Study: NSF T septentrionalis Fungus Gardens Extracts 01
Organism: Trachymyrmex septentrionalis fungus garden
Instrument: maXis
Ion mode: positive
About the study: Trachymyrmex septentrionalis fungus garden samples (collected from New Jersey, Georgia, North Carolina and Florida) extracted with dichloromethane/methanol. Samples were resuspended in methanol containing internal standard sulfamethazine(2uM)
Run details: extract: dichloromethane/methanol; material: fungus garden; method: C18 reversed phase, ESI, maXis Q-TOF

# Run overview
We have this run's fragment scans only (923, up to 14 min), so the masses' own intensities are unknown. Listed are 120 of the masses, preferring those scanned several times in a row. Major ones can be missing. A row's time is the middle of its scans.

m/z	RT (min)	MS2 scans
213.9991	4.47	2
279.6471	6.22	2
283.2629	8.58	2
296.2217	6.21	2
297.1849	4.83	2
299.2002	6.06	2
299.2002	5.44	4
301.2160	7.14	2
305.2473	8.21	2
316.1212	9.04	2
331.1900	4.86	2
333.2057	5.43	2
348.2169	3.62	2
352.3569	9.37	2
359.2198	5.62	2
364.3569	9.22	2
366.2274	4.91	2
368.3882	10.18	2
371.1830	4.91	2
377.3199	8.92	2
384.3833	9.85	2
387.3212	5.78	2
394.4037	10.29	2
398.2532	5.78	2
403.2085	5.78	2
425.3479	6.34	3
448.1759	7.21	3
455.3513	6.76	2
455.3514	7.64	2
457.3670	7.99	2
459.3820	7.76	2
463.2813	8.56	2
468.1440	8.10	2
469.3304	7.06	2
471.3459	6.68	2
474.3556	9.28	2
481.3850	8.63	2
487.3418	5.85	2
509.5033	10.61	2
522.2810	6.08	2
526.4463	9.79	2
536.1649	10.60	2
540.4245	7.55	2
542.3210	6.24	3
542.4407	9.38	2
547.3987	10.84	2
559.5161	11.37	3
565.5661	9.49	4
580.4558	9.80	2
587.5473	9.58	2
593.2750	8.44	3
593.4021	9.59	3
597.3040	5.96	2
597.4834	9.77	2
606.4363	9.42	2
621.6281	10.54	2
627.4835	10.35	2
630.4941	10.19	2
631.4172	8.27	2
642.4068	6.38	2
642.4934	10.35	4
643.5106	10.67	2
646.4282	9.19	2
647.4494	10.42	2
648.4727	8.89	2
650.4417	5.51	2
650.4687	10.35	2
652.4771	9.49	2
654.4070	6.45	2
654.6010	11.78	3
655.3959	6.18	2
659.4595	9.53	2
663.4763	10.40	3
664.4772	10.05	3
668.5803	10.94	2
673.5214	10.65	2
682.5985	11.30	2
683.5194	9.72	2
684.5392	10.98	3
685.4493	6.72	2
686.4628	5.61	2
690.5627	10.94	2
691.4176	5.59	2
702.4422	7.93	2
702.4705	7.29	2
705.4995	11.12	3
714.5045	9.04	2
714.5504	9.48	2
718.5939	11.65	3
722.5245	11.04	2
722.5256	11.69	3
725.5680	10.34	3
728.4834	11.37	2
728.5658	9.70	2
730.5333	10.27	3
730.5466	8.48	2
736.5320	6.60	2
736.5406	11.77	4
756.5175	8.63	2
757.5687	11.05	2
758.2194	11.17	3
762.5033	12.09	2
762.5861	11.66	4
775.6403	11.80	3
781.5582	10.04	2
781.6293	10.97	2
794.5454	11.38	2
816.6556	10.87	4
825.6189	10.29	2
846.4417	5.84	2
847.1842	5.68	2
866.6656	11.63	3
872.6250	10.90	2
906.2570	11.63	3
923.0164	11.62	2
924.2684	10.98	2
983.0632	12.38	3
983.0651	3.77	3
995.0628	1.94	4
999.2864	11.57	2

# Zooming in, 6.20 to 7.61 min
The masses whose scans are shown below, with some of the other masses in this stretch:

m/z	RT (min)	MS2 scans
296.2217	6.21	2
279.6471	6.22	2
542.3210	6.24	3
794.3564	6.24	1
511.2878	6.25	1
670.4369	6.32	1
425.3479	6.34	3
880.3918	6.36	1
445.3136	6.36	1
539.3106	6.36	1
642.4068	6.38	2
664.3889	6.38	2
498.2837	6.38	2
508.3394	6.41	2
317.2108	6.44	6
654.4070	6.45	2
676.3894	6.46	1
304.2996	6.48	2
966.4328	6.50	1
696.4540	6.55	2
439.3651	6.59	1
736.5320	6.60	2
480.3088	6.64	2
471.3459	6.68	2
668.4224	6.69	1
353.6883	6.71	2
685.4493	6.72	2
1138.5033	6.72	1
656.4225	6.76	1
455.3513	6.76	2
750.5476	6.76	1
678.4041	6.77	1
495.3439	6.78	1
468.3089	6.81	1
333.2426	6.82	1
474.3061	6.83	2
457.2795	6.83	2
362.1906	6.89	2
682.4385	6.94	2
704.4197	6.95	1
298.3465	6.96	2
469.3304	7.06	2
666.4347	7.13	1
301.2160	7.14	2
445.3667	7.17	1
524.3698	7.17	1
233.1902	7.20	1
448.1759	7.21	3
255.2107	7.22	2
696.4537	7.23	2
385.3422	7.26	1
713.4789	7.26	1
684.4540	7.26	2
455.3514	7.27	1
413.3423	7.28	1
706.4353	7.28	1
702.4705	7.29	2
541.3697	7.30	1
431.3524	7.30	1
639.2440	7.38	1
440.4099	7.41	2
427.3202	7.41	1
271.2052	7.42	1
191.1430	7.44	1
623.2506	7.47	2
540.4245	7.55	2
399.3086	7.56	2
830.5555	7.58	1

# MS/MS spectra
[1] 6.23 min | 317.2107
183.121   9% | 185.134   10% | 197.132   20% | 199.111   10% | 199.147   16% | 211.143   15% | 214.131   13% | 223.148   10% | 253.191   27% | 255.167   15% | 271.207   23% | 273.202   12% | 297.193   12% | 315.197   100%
C20H29O3+; most likely C20H28O3 as [M+H]+. No structure assigned.

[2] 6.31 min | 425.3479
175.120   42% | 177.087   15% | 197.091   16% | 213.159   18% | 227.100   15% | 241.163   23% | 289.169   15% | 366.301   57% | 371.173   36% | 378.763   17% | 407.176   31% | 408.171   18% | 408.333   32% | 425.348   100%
Composition C23H45N4O3+; not identified further. A better scan would help confirm this.

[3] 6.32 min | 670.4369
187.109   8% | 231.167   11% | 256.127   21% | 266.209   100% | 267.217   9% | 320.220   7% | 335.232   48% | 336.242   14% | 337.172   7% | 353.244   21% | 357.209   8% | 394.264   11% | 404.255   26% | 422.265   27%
C33H60N5O9+; most likely C33H59N5O9 as [M+H]+. No structure assigned. Estimated probability 0.90.
Structure candidates for C33H59N5O9 [M+H]+, most likely first: Stephensiolide I, CCCCCCCCCCCC(=O)NC1C(=O)NC(CO)C(=O)NC(CO)C(=O)NC(C(C)C)C(=O)NC(C(C)CC)C(=O)OC1C: 25%; other: 75%
Peak formulas, by exact mass: 422.265 C22H36N3O5+; 394.264 C16H36N5O6+; 353.244 C19H33N2O4+; 337.172 C12H25N4O7+; 336.242 C22H30N3+; 335.232 C19H31N2O3+; 267.217 C14H27N4O+; 266.209 C14H26N4O+•

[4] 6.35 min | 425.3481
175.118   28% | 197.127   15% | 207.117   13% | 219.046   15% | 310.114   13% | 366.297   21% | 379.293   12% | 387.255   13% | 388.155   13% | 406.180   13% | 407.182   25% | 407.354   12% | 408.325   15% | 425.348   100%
Composition C23H45N4O3+; not identified further. A better scan would help confirm this.

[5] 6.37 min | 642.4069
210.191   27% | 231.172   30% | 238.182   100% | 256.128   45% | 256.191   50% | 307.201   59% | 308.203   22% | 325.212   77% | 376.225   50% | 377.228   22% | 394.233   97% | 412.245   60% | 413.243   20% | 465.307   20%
Composition C31H56N5O9+; not identified further. Estimated probability 1.00.
Peak formulas, by exact mass: 412.245 C20H34N3O6+; 394.233 C20H32N3O5+; 376.225 C22H32O5+•; 325.212 C17H29N2O4+; 307.201 C17H27N2O3+; 256.191 C14H26NO3+; 231.172 C14H21N3+•

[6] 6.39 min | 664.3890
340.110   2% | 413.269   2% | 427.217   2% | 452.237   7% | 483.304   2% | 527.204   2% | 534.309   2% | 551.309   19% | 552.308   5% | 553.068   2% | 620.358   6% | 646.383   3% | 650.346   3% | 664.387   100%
Best ion formula, uncertain: C31H55N5NaO9+. Estimated probability 0.59.
Structure candidates for C31H55N5O9 [M+Na]+, most likely first: Stephensiolide D, CCCCCCCCCC(=O)NC1C(=O)NC(CO)C(=O)NC(CO)C(=O)NC(C(C)C)C(=O)NC(C(C)CC)C(=O)OC1C: 13%; CCCCCCC1OC(=O)CN=C(O)C(C(C)O)N=C(O)C(CO)N=C(O)C(C(C)C)N=C(O)C(CC(C)C)N(C)C(=O)C1C: 7%; CCCCCCC1OC(=O)CNC(=O)C(C(C)O)NC(=O)C(CO)NC(=O)C(C(C)CC)NC(=O)C(CC(C)C)NC(=O)C1C: 5%; other: 75%
Peak formulas, by exact mass: 664.387 C31H55N5NaO9+ precursor; 534.309 C21H45N5NaO9+ (loss of C10H10); 413.269 C26H37O4+

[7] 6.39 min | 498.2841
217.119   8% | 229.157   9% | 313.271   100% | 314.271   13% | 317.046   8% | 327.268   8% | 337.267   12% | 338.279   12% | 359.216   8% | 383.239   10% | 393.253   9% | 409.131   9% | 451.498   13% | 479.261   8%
Best ion formula, uncertain: C22H45NO9P+. A better scan would help confirm this.

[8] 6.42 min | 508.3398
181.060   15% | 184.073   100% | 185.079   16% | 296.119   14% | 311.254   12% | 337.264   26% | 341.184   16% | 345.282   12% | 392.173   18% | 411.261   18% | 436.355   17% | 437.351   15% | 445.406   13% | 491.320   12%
Best ion formula, uncertain: C25H51NO7P+.

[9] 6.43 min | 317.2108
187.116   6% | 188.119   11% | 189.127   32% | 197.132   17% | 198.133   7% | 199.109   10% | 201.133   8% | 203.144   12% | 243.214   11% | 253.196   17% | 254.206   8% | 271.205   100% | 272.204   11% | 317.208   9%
Composition C20H29O3+; not identified further. Estimated probability 1.00.
Peak formulas, by exact mass: 317.208 C20H29O3+ precursor; 271.205 C19H27O+ (loss of CH2O2); 253.196 C19H25+ (loss of CH2O2 + H2O); 197.132 C15H17+ (loss of C5H12O3); 189.127 C13H17O+ (loss of C7H12O2); 188.119 C13H16O+•

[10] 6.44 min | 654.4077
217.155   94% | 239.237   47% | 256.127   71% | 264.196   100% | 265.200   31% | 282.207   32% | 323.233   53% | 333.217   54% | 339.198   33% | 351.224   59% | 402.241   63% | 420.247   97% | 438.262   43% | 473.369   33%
Best ion formula, uncertain: C32H56N5O9+. Estimated probability 0.57.
Structure candidates for C32H55N5O9 [M+H]+, most likely first: Stephensiolide E, CCCCCCC=CCCCC(=O)NC1C(=O)NC(CO)C(=O)NC(CO)C(=O)NC(C(C)C)C(=O)NC(C(C)C)C(=O)OC1C: 38%; other: 62%
Peak formulas, by exact mass: 473.369 C24H49N4O5+ (loss of C8H7NO4); 438.262 C24H38O7+•; 420.247 C22H34N3O5+; 402.241 C24H34O5+•; 351.224 C14H31N4O6+; 339.198 C25H25N+•; 333.217 C19H29N2O3+; 323.233 C18H31N2O3+; 282.207 C16H28NO3+; 264.196 C16H26NO2+; 239.237 C16H31O+; 217.155 C10H21N2O3+

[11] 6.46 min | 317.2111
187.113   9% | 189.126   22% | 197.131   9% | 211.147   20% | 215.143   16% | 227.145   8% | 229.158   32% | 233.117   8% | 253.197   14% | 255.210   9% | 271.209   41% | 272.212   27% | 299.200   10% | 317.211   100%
Composition C20H29O3+; not identified further.

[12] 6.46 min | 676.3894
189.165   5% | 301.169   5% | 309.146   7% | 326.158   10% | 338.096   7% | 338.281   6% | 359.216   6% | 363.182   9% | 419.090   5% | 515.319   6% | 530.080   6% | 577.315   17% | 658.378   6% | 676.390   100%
C32H55N5NaO9+; most likely C32H55N5O9 as [M+Na]+. No structure assigned. Estimated probability 0.84. Class: Peptidomimetics. This ion alone may not settle the call.
Peak formulas, by exact mass: 676.390 C32H55N5NaO9+ precursor; 658.378 C32H53N5NaO8+ (loss of H2O); 309.146 C18H22NaO3+; 301.169 C21H21N2+

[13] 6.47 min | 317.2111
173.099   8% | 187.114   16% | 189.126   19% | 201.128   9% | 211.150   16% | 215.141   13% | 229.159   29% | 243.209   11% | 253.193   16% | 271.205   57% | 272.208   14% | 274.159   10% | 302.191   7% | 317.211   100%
C20H29O3+; most likely C20H28O3 as [M+H]+. No structure assigned.

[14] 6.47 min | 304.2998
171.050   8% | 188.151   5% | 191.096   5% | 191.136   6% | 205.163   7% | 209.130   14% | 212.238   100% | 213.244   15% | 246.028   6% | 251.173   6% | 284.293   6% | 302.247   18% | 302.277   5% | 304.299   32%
Composition C21H38N+; not identified further. Estimated probability 0.92.
Peak formulas, by exact mass: 304.299 C21H38N+ precursor; 212.238 C14H30N+ (loss of C7H8)

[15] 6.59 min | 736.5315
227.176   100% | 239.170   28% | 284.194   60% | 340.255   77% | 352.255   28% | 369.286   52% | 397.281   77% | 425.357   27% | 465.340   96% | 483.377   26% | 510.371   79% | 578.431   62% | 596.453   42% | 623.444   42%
C38H70N7O7+; most likely C38H69N7O7 as [M+H]+. No structure assigned. A better scan would help confirm this. Estimated probability 0.86.
Peak formulas, by exact mass: 578.431 C36H56N3O3+; 465.340 C20H45N6O6+; 397.281 C20H37N4O4+; 369.286 C19H37N4O3+; 352.255 C14H34N5O5+; 340.255 C13H34N5O5+; 284.194 C9H26N5O5+; 239.170 C8H23N4O4+; 227.176 C12H23N2O2+

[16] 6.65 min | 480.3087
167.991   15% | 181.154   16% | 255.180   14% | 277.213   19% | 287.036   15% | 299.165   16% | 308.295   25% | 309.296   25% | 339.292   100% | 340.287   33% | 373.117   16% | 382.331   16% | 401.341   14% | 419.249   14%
Best ion formula, uncertain: C23H47NO7P+.

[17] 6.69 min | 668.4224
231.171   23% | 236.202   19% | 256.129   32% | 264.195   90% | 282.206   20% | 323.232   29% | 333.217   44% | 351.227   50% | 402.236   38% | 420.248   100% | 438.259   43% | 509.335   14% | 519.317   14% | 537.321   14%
[M+H]+ of C33H57N5O9; a weak lead is Stephensiolide F, CCCCCCC=CCCCC(=O)NC1C(=O)NC(CO)C(=O)NC(CO)C(=O)NC(C(C)C)C(=O)NC(C(C)CC)C(=O)OC1C or something close to it. Estimated probability 0.51.
Structure candidates for C33H57N5O9 [M+H]+, most likely first: Stephensiolide F, CCCCCCC=CCCCC(=O)NC1C(=O)NC(CO)C(=O)NC(CO)C(=O)NC(C(C)C)C(=O)NC(C(C)CC)C(=O)OC1C: 27%; other: 73%
Peak formulas, by exact mass: 537.321 C31H43N3O5+•; 519.317 C27H43N4O6+ (loss of C6H15NO3); 438.259 C22H36N3O6+; 420.248 C22H34N3O5+; 351.227 C19H31N2O4+; 333.217 C19H29N2O3+; 323.232 C18H31N2O3+; 282.206 C16H28NO3+; 264.195 C16H26NO2+; 256.129 C11H18N3O4+; 231.171 C11H23N2O3+

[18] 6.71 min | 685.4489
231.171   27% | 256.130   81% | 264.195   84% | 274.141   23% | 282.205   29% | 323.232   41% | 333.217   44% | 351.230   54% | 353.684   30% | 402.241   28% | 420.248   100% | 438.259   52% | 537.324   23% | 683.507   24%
Elutes with scan 17, and the two masses fit one molecule, C33H57N5O9, as [M+H]+ there and [M+NH4]+ here. That would make the ion C33H61N6O9+.
Structure candidates for C33H57N5O9 [M+NH4]+, most likely first: Stephensiolide F, CCCCCCC=CCCCC(=O)NC1C(=O)NC(CO)C(=O)NC(CO)C(=O)NC(C(C)C)C(=O)NC(C(C)CC)C(=O)OC1C: 16%; other: 84%
Peak formulas, by exact mass: 537.324 C22H45N6O9+ (loss of C11H16); 438.259 C22H36N3O6+; 420.248 C22H34N3O5+; 402.241 C24H34O5+•; 351.230 C20H27N6+; 333.217 C19H29N2O3+; 264.195 C16H26NO2+; 256.130 C11H18N3O4+; 231.171 C11H23N2O3+

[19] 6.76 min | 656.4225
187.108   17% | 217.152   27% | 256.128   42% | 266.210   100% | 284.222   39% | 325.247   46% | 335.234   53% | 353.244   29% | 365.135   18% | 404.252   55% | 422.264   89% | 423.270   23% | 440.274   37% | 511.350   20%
[M+H]+ of C32H57N5O9; a weak lead is Stephensiolide G, CCCCCCCCCCCC(=O)NC1C(=O)NC(CO)C(=O)NC(CO)C(=O)NC(C(C)C)C(=O)NC(C(C)C)C(=O)OC1C or something close to it. Estimated probability 0.50.
Structure candidates for C32H57N5O9 [M+H]+, most likely first: Stephensiolide G, CCCCCCCCCCCC(=O)NC1C(=O)NC(CO)C(=O)NC(CO)C(=O)NC(C(C)C)C(=O)NC(C(C)C)C(=O)OC1C: 18%; other: 82%
Peak formulas, by exact mass: 511.350 C26H47N4O6+ (loss of C6H11NO3); 440.274 C22H38N3O6+; 423.270 C19H39N2O8+; 422.264 C22H36N3O5+; 404.252 C22H34N3O4+; 353.244 C19H33N2O4+; 335.234 C19H31N2O3+; 284.222 C16H30NO3+; 266.210 C14H26N4O+•; 256.128 C11H18N3O4+; 187.108 C8H15N2O3+

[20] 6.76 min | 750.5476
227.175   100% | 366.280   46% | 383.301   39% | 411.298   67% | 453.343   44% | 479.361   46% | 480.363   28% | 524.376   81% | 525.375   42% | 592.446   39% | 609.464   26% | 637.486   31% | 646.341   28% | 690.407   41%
C39H72N7O7+; most likely C39H71N7O7 as [M+H]+. No structure assigned. A better scan would help confirm this. Estimated probability 0.81.
Peak formulas, by exact mass: 637.486 C35H65N4O6+ (loss of C4H7N3O); 592.446 C37H58N3O3+; 525.375 C26H49N6O5+; 524.376 C22H50N7O7+; 480.363 C23H50N3O7+; 453.343 C24H45N4O4+; 383.301 C20H39N4O3+; 227.175 C12H23N2O2+

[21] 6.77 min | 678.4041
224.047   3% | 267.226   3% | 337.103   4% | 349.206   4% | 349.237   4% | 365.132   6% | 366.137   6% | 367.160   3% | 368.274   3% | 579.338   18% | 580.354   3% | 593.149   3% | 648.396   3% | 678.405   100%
Elutes with scan 19, and together they fit one molecule, C32H57N5O9, as [M+H]+ there and [M+Na]+ here. So this ion is probably C32H57N5NaO9+.
Peak formulas, by exact mass: 678.405 C32H57N5NaO9+ precursor; 648.396 C31H55N5NaO8+ (loss of CH2O); 580.354 C28H51N3NaO8+ (loss of C4H6N2O); 368.274 C16H38N3O6+; 366.137 C13H21N5NaO6+

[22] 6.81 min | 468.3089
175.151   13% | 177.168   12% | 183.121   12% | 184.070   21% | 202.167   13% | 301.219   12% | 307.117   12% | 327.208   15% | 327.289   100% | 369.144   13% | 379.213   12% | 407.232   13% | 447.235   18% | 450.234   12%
Best ion formula, uncertain: C22H47NO7P+.

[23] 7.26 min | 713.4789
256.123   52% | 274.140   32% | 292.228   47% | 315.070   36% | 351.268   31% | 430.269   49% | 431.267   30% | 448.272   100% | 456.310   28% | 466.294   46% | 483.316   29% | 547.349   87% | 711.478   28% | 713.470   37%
Best ion formula, uncertain: C35H65N6O9+. Estimated probability 0.57.
Structure candidates for C35H61N5O9 [M+NH4]+, most likely first: Stephensiolide J, CCCCCCCCC=CCCCC(=O)NC1C(=O)NC(CO)C(=O)NC(CO)C(=O)NC(C(C)C)C(=O)NC(C(C)CC)C(=O)OC1C: 20%; other: 80%
Peak formulas, by exact mass: 483.316 C24H43N4O6+; 456.310 C25H44O7+•; 431.267 C25H37NO5+•; 351.268 C25H35O+; 315.070 C13H15O9+; 292.228 C18H30NO2+; 274.140 C11H20N3O5+

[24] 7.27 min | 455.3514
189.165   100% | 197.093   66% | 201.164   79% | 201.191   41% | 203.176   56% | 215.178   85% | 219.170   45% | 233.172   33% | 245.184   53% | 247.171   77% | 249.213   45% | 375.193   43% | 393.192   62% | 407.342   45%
Best ion formula, uncertain: C30H47O3+. Some main peaks are unassigned, so the spectrum may be mixed.

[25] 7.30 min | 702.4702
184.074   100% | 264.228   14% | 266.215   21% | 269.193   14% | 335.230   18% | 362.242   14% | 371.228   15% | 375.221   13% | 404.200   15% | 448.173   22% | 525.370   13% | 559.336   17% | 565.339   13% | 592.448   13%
A weak lead: PS 31:1, C37H70NO10P, [M+H-H2O]+. Estimated probability 0.57.
Peak formulas, by exact mass: 592.448 C35H63NO4P+ (loss of C2H6O5); 559.336 C29H52O8P+ (loss of C8H17NO); 525.370 C30H54O5P+ (loss of C7H15NO4); 448.173 C19H31NO9P+; 184.074 C5H15NO4P+

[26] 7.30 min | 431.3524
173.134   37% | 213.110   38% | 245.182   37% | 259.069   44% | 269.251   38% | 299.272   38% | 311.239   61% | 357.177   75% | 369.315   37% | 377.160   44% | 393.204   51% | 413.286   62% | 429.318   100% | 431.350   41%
Best ion formula, uncertain: C28H47O3+. A better scan would help confirm this. Some main peaks are unassigned, so the spectrum may be mixed.

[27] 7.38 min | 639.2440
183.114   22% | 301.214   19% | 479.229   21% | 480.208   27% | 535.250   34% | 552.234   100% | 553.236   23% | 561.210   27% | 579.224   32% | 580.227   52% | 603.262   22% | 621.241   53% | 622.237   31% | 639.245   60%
Composition C35H35N4O8+; not identified further. A better scan would help confirm this.

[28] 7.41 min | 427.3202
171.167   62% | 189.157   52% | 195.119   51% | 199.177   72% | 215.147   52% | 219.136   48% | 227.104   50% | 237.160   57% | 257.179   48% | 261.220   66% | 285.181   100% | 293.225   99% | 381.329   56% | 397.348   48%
Best ion formula, uncertain: C28H43O3+. Some main peaks are unassigned, so the spectrum may be mixed.

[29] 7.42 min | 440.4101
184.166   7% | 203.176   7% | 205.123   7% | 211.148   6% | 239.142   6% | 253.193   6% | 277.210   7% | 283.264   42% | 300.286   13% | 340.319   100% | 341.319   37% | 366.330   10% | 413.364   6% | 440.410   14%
Best ion formula, uncertain: C27H54NO3+. Estimated probability 0.78.
Peak formulas, by exact mass: 440.410 C27H54NO3+ precursor; 341.319 C25H41+; 340.319 C21H42NO2+ (loss of C6H12O); 283.264 C18H35O2+ (loss of C9H19NO)

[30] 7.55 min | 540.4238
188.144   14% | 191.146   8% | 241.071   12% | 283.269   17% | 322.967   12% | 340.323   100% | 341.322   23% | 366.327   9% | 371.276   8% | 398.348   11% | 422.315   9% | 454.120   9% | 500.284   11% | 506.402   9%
Best ion formula, uncertain: C31H58NO6+. A better scan would help confirm this.

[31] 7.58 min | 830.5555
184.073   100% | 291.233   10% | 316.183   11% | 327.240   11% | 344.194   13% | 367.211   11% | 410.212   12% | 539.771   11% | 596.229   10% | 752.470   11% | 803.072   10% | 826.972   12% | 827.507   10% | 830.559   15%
Best ion formula, uncertain: C44H81NO11P+. A better scan would help confirm this. Estimated probability 0.86.
Peak formulas, by exact mass: 830.559 C44H81NO11P+ precursor; 410.212 C28H28NO2+; 367.211 C20H31O6+; 291.233 C19H31O2+; 184.073 C5H15NO4P+

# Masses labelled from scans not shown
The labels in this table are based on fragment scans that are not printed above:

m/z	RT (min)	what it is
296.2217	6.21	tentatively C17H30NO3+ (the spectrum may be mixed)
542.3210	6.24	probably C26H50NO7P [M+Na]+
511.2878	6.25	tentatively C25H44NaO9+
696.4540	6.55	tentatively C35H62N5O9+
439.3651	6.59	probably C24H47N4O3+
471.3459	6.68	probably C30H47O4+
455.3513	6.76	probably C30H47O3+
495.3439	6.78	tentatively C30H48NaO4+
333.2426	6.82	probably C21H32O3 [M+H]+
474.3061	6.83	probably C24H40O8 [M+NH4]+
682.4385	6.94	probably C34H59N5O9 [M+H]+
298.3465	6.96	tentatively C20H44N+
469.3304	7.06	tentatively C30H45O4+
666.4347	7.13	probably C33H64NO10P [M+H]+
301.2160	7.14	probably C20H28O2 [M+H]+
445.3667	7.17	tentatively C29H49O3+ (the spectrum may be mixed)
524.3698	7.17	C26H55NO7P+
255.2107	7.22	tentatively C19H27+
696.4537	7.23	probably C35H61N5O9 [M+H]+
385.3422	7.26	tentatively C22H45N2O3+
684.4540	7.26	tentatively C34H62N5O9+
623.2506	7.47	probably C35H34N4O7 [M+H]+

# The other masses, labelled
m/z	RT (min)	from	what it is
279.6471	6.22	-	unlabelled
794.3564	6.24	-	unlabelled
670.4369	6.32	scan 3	probably C33H59N5O9 [M+H]+
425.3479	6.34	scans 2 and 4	probably C23H45N4O3+
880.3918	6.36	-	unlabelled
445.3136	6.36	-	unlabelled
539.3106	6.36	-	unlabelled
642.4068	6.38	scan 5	C31H56N5O9+
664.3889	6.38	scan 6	tentatively C31H55N5NaO9+
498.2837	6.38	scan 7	tentatively C22H45NO9P+
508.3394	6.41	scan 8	tentatively C25H51NO7P+
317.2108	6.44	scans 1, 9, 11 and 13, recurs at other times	probably C20H28O3 [M+H]+ (perhaps background, or a peak's tail)
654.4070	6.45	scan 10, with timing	probably [M+H]+ of the molecule that gives 676.3894 (C32H55N5O9)
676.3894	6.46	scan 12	probably C32H55N5O9 [M+Na]+
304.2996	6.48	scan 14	C21H38N+
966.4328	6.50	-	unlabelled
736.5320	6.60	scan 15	probably C38H69N7O7 [M+H]+
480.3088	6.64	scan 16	tentatively C23H47NO7P+
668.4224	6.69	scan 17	tentatively Stephensiolide F or an isomer, C33H57N5O9 [M+H]+
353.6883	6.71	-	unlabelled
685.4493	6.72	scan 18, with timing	probably [M+NH4]+ of the molecule that gives 668.4224 (tentatively Stephensiolide F or an isomer)
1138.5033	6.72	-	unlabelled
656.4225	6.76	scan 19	tentatively Stephensiolide G or an isomer, C32H57N5O9 [M+H]+
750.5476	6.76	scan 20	probably C39H71N7O7 [M+H]+
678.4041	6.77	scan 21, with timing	probably [M+Na]+ of the molecule that gives 656.4225 (tentatively Stephensiolide G or an isomer)
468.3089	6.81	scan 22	tentatively C22H47NO7P+
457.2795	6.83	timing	probably [M+H]+ of the molecule that gives 474.3061 (C24H40O8)
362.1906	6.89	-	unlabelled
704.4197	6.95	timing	probably [M+Na]+ of the molecule that gives 682.4385 (C34H59N5O9)
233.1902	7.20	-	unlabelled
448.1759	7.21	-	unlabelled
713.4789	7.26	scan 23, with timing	probably [M+NH4]+ of the molecule that gives 696.4537 (C35H61N5O9)
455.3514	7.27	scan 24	tentatively C30H47O3+ (the spectrum may be mixed)
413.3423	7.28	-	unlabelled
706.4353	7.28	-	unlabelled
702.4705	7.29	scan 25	tentatively PS 31:1, C37H70NO10P [M+H-H2O]+
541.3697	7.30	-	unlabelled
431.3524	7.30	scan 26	tentatively C28H47O3+ (the spectrum may be mixed)
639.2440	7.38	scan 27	probably C35H35N4O8+
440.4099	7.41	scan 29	tentatively C27H54NO3+
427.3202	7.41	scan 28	tentatively C28H43O3+ (the spectrum may be mixed)
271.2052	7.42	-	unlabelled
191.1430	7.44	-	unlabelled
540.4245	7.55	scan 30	tentatively C31H58NO6+
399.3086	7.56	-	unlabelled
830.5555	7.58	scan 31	tentatively C44H81NO11P+

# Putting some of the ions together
- At 6.46 min, 2 masses probably come from one molecule, C32H55N5O9: 676.3894 [M+Na]+ and 654.4070 [M+H]+.
- At 6.69 min, 2 masses probably come from one molecule, tentatively Stephensiolide F or an isomer (C33H57N5O9): 668.4224 [M+H]+ and 685.4493 [M+NH4]+.
- At 6.76 min, 2 masses probably come from one molecule, tentatively Stephensiolide G or an isomer (C32H57N5O9): 656.4225 [M+H]+ and 678.4041 [M+Na]+.
- At 6.83 min, 2 masses probably come from one molecule, C24H40O8: 474.3061 [M+NH4]+ and 457.2795 [M+H]+.
- At 6.94 min, 2 masses probably come from one molecule, C34H59N5O9: 682.4385 [M+H]+ and 704.4197 [M+Na]+.
- At 7.23 min, 2 masses probably come from one molecule, C35H61N5O9: 696.4537 [M+H]+ and 713.4789 [M+NH4]+.